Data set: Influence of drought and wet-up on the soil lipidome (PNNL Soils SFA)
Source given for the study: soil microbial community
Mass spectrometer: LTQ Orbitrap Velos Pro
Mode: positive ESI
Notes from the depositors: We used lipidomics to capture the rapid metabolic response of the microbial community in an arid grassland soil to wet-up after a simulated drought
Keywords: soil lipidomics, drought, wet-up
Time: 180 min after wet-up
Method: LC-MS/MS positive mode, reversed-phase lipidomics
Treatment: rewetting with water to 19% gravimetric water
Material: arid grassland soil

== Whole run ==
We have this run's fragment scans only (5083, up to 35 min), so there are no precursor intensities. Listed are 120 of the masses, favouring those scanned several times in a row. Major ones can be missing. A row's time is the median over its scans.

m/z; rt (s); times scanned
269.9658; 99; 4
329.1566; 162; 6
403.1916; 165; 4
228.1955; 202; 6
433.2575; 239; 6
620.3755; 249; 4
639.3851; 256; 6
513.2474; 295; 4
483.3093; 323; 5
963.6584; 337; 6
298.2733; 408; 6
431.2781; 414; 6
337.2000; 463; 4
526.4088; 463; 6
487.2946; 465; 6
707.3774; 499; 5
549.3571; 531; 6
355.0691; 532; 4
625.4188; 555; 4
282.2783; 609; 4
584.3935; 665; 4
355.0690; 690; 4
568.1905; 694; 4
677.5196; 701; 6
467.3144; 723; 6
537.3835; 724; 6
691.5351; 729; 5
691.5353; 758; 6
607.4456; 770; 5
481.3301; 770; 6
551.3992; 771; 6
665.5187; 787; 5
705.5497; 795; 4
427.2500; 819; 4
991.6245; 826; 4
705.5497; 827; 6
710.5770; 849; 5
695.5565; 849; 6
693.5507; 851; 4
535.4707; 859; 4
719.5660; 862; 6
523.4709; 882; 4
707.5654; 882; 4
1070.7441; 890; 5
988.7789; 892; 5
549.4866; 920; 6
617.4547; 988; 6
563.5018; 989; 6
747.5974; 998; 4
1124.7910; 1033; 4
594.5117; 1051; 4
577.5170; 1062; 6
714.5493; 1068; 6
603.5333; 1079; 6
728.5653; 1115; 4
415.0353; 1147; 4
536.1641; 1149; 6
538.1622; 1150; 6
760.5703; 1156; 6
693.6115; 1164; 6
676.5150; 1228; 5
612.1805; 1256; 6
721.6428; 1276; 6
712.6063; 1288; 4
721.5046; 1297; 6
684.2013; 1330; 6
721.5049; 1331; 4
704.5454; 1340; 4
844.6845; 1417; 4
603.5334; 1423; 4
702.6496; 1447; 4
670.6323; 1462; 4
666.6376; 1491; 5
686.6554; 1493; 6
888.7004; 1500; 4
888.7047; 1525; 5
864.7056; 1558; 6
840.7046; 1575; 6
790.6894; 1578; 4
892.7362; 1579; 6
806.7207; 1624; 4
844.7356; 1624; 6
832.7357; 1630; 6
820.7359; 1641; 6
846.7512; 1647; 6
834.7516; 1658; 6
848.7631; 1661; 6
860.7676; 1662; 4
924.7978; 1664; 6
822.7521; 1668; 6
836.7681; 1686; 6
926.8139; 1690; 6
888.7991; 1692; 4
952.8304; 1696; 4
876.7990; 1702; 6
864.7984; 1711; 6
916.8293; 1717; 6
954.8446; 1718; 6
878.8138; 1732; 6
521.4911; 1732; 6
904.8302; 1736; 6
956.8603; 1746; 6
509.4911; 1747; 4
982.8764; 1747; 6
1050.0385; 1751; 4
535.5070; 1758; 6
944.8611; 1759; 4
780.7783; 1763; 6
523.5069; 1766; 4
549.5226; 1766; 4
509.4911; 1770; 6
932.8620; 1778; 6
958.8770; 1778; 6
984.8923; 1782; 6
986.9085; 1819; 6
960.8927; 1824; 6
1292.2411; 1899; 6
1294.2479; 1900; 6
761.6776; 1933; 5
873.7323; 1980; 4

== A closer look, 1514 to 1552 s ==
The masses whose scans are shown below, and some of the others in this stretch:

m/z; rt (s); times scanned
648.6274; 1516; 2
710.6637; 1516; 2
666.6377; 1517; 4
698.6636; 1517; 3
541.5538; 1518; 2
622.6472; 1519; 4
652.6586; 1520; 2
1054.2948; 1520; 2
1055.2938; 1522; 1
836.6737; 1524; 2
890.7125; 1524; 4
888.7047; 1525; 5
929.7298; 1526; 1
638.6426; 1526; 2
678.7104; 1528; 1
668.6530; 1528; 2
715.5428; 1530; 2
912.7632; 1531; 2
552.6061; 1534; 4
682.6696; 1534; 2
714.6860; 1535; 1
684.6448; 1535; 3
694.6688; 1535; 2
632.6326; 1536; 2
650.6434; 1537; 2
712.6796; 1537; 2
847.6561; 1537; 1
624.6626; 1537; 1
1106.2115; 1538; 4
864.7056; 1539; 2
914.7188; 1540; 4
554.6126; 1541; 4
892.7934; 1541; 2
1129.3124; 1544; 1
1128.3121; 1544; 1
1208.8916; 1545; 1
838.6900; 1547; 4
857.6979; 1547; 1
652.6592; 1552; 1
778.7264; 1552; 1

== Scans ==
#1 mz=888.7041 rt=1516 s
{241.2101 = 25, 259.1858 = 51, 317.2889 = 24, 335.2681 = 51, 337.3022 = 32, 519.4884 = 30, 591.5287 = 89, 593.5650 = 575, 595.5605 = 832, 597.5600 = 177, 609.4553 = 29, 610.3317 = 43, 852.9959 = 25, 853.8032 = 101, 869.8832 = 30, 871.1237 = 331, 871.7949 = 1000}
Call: Best ion formula, uncertain: C57H94NO6+.

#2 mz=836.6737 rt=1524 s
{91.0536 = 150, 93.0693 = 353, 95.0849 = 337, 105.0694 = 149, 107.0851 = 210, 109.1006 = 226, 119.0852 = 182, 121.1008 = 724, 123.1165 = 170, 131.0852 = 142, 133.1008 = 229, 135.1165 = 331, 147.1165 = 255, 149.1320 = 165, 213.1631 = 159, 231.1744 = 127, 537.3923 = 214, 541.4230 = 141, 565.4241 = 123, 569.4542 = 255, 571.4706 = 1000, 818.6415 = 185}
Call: triacylglycerol; TG 50:8; C53H86O6; [M+NH4]+. Only the total of carbons and double bonds is known.
Assigned peaks: 91.0536 = C7H7+; 93.0693 = C7H9+; 95.0849 = C7H11+; 105.0694 = C8H9+; 107.0851 = C8H11+; 109.1006 = C8H13+; 119.0852 = C9H11+; 121.1008 = C9H13+; 123.1165 = C9H15+; 131.0852 = C10H11+; 133.1008 = C10H13+; 135.1165 = C10H15+; 147.1165 = C11H15+; 149.1320 = C11H17+; 213.1631 = C16H21+; 231.1744 = C16H23O+; 537.3923 = C35H53O4+; 541.4230 = C35H57O4+; 565.4241 = C37H57O4+; 569.4542 = C37H61O4+; 571.4706 = C37H63O4+; 818.6415 = C53H86O6+•

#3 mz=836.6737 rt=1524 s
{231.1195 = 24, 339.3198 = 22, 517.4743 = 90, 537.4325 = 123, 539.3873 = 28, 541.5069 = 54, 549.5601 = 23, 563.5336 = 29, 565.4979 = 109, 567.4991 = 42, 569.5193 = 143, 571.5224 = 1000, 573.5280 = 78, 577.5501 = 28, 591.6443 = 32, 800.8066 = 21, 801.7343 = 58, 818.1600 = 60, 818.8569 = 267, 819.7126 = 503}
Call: Best ion formula, uncertain: C53H90NO6+.
Assigned peaks: 517.4743 = C38H61+; 565.4979 = C39H65O2+; 571.5224 = C42H67+

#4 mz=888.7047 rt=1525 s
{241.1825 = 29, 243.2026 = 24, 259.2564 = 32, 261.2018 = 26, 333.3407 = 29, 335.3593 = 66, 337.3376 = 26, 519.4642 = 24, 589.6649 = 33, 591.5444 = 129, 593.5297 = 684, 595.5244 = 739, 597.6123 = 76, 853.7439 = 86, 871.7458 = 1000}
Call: Best ion formula, uncertain: C57H94NO6+. (p = 0.76).
Assigned peaks: 593.5297 = C41H69O2+; 595.5244 = C44H67+

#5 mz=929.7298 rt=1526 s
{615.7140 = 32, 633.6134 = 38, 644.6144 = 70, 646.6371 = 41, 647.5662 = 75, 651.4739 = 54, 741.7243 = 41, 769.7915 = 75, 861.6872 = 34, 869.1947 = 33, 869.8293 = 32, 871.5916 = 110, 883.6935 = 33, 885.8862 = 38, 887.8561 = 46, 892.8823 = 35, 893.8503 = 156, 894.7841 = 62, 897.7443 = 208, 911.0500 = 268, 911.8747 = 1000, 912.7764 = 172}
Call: Best ion formula, uncertain: C59H97N2O6+. This ion alone may not settle the call.

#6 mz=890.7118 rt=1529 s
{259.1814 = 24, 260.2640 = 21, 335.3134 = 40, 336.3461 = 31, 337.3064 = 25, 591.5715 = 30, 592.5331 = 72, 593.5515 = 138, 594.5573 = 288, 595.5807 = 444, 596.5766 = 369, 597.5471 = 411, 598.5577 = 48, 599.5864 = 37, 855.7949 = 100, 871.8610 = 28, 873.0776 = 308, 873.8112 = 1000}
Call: Best ion formula, uncertain: C57H94NO6+. What was isolated is the M+2 isotope of that ion. (p = 0.70)

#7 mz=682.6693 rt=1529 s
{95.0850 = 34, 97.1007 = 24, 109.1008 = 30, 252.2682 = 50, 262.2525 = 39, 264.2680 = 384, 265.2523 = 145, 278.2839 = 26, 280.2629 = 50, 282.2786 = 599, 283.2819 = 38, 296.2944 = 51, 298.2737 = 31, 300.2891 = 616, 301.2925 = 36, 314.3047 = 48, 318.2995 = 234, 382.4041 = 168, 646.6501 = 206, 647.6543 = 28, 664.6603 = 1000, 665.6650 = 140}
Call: Likely formula C43H87NO4 ([M+H]+, ion C43H88NO4+). (p = 0.99). Class: Sphingolipids.
Assigned peaks: 252.2682 = C17H34N+; 264.2680 = C18H34N+; 265.2523 = C18H33O+; 280.2629 = C18H34NO+; 282.2786 = C18H36NO+; 296.2944 = C19H38NO+; 300.2891 = C18H38NO2+; 314.3047 = C19H40NO2+; 318.2995 = C18H40NO3+; 382.4041 = C25H52NO+; 646.6501 = C43H84NO2+ (loss of 2 H2O); 664.6603 = C43H86NO3+ (loss of H2O)

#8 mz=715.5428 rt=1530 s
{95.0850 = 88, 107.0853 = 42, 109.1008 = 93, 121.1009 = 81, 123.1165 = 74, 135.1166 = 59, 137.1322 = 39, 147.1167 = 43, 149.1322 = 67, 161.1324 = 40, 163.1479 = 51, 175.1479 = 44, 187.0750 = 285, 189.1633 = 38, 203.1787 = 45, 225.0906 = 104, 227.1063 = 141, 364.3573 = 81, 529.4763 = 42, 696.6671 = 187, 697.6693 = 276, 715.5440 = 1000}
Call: Best ion formula, uncertain: C51H71O2+. (p = 0.58).
Assigned peaks: 95.0850 = C7H11+; 107.0853 = C8H11+; 109.1008 = C8H13+; 121.1009 = C9H13+; 123.1165 = C9H15+; 135.1166 = C10H15+; 137.1322 = C10H17+; 147.1167 = C11H15+; 149.1322 = C11H17+; 161.1324 = C12H17+; 163.1479 = C12H19+; 175.1479 = C13H19+; 187.0750 = C12H11O2+; 189.1633 = C14H21+; 203.1787 = C15H23+; 225.0906 = C15H13O2+; 227.1063 = C15H15O2+; 529.4763 = C39H61+; 715.5440 = C51H71O2+ (precursor)

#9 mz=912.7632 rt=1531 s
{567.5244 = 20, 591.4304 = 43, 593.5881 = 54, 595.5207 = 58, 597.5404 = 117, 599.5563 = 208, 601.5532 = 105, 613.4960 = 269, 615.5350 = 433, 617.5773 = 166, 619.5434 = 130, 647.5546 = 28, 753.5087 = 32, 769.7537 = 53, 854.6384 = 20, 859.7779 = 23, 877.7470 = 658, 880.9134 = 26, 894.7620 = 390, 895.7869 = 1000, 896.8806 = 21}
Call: The ion is C57H102NO7+. A better scan would help confirm this.

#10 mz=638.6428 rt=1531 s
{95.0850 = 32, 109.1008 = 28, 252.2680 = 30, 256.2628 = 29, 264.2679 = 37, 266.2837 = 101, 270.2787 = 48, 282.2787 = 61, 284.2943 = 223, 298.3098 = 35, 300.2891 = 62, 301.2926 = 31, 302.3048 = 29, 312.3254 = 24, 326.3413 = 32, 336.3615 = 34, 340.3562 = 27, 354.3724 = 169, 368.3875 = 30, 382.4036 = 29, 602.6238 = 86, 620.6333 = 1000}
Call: Probably Cer 41:0;O2, C41H83NO3, as [M+H]+. (p = 0.80).
Assigned peaks: 266.2837 = C18H36N+; 270.2787 = C17H36NO+; 282.2787 = C18H36NO+; 284.2943 = C18H38NO+; 300.2891 = C18H38NO2+; 354.3724 = C23H48NO+; 602.6238 = C41H80NO+ (loss of 2 H2O); 620.6333 = C41H82NO2+ (loss of H2O)

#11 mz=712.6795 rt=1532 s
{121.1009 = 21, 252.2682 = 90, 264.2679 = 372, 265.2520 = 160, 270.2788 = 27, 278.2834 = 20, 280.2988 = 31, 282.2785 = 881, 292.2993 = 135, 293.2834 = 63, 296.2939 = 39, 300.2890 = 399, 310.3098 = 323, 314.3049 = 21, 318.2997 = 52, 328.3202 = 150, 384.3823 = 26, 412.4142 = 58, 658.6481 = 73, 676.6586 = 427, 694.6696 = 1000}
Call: Likely formula C44H89NO5 ([M+H]+, ion C44H90NO5+). (p = 0.99). Class: Sphingolipids.
Assigned peaks: 252.2682 = C17H34N+; 264.2679 = C18H34N+; 265.2520 = C18H33O+; 282.2785 = C18H36NO+; 292.2993 = C20H38N+; 293.2834 = C20H37O+; 300.2890 = C18H38NO2+; 310.3098 = C20H40NO+; 318.2997 = C18H40NO3+; 328.3202 = C20H42NO2+; 412.4142 = C26H54NO2+; 658.6481 = C44H84NO2+ (loss of 3 H2O); 676.6586 = C44H86NO3+ (loss of 2 H2O); 694.6696 = C44H88NO4+ (loss of H2O)

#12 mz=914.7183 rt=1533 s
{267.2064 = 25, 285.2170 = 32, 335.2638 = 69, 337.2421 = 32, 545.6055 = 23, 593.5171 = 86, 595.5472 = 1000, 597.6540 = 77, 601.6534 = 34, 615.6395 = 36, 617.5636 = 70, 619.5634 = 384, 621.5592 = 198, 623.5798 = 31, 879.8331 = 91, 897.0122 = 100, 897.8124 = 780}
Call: The ion is C59H96NO6+. A better scan would help confirm this.

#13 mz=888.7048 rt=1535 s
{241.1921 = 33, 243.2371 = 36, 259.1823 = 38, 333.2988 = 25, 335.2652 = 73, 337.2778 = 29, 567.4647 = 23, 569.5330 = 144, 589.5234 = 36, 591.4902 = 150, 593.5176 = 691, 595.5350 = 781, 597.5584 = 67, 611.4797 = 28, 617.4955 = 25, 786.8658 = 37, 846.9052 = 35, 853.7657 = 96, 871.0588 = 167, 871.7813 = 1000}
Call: Best ion formula, uncertain: C57H94NO6+.

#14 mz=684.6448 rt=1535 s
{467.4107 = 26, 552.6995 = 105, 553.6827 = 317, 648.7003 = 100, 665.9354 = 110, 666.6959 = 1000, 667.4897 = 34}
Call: Reads as inorganic or metal-containing ion. (p = 0.80)

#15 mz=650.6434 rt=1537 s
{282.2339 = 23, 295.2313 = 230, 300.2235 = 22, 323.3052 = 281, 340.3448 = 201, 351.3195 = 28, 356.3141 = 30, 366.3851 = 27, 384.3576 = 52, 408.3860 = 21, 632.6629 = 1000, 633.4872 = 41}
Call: The ion is C42H84NO3+. A better scan would help confirm this. Much of the strong signal is not assigned to this ion.

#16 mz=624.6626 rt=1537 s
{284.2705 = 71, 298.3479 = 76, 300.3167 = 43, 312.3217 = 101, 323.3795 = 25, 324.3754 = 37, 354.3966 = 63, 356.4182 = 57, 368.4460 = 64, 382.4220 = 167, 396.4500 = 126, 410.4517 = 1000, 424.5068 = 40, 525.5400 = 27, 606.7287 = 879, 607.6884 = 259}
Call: Best ion formula, uncertain: C41H86NO2+. A better scan would help confirm this.

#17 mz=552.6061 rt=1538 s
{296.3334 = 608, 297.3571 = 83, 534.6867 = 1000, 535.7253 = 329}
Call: Best ion formula, uncertain: C37H78NO+. A better scan would help confirm this.

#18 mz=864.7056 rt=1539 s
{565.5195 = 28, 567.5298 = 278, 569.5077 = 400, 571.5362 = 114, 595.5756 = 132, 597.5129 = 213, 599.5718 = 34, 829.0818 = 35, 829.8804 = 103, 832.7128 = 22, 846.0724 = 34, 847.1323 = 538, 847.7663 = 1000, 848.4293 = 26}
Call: Best ion formula, uncertain: C55H94NO6+. Much of the strong signal is not assigned to this ion.

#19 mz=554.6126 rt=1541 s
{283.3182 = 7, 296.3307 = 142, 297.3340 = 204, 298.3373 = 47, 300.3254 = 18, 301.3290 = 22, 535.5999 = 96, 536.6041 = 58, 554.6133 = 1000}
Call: Best ion formula, uncertain: C37H78NO+. What was isolated is the M+2 isotope of that ion.

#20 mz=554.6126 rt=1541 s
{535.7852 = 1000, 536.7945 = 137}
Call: Best ion formula, uncertain: C37H78NO+. What was isolated is the M+2 isotope of that ion.

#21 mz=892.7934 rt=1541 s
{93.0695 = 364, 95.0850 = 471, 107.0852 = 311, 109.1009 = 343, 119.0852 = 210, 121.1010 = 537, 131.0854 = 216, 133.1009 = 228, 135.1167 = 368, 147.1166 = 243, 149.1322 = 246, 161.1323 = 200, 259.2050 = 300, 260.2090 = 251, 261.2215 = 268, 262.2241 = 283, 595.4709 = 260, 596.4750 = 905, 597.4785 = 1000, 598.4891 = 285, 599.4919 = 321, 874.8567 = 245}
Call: By mass alone: 161.1323 C12H17+, 149.1322 C11H17+, 147.1166 C11H15+, 135.1167 C10H15+, 133.1009 C10H13+, 131.0854 C10H11+, 121.1010 C9H13+, 119.0852 C9H11+, 109.1009 C8H13+, 107.0852 C8H11+, 95.0850 C7H11+, 93.0695 C7H9+.

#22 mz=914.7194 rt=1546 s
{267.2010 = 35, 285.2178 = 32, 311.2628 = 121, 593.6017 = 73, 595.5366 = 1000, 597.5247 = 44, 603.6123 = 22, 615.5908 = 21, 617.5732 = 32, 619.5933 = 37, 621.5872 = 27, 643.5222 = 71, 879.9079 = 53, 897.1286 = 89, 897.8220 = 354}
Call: Best ion formula, uncertain: C59H96NO6+.

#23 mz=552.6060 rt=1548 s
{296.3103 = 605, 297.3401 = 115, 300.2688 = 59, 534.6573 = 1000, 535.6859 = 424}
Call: Best ion formula, uncertain: C37H78NO+.

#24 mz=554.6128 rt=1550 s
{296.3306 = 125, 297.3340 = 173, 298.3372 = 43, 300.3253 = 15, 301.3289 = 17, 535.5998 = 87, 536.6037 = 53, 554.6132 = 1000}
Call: Best ion formula, uncertain: C37H78NO+. What was isolated is the M+2 isotope of that ion.

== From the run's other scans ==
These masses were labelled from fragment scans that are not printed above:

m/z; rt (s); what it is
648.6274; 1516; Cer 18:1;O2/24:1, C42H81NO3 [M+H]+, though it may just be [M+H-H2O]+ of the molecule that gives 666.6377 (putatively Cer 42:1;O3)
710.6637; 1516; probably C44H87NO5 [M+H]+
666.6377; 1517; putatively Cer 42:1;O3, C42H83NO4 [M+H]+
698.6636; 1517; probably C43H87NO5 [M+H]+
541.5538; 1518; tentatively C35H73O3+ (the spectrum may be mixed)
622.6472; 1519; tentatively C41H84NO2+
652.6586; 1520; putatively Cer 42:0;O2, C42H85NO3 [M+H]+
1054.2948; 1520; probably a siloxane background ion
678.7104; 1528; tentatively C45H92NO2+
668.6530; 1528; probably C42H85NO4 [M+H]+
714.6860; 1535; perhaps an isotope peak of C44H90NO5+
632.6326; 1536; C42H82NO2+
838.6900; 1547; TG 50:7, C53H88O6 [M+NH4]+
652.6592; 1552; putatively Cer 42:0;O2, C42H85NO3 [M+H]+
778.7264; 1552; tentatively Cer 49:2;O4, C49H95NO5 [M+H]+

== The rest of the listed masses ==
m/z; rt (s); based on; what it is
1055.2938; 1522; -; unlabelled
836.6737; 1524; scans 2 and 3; TG 50:8, C53H86O6 [M+NH4]+
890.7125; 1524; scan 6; perhaps an isotope peak of C57H94NO6+
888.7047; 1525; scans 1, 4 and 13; tentatively C57H94NO6+
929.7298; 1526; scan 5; tentatively C59H97N2O6+
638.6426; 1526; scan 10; likely Cer 41:0;O2, C41H83NO3 [M+H]+
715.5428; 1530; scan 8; tentatively C51H71O2+
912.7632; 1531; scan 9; probably C57H102NO7+
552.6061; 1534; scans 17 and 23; tentatively C37H78NO+
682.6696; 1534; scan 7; probably C43H87NO4 [M+H]+
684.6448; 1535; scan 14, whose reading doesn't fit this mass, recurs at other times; unlabelled (perhaps background, or a peak's tail)
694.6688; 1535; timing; probably [M+H-H2O]+ of the molecule that gives 712.6796 (C44H89NO5)
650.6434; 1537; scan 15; probably C42H84NO3+ (the spectrum may be mixed)
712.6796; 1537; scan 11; probably C44H89NO5 [M+H]+
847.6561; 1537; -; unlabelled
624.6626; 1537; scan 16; tentatively C41H86NO2+
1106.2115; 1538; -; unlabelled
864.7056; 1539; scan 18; tentatively C55H94NO6+ (the spectrum may be mixed)
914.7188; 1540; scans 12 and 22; probably C59H96NO6+
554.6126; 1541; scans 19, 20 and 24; perhaps an isotope peak of C37H78NO+
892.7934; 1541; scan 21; unlabelled
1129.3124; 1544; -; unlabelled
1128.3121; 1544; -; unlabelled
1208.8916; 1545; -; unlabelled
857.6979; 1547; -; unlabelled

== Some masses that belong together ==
- At 1537 s, 2 masses probably come from one molecule, C44H89NO5: 712.6796 [M+H]+ and 694.6688 [M+H-H2O]+.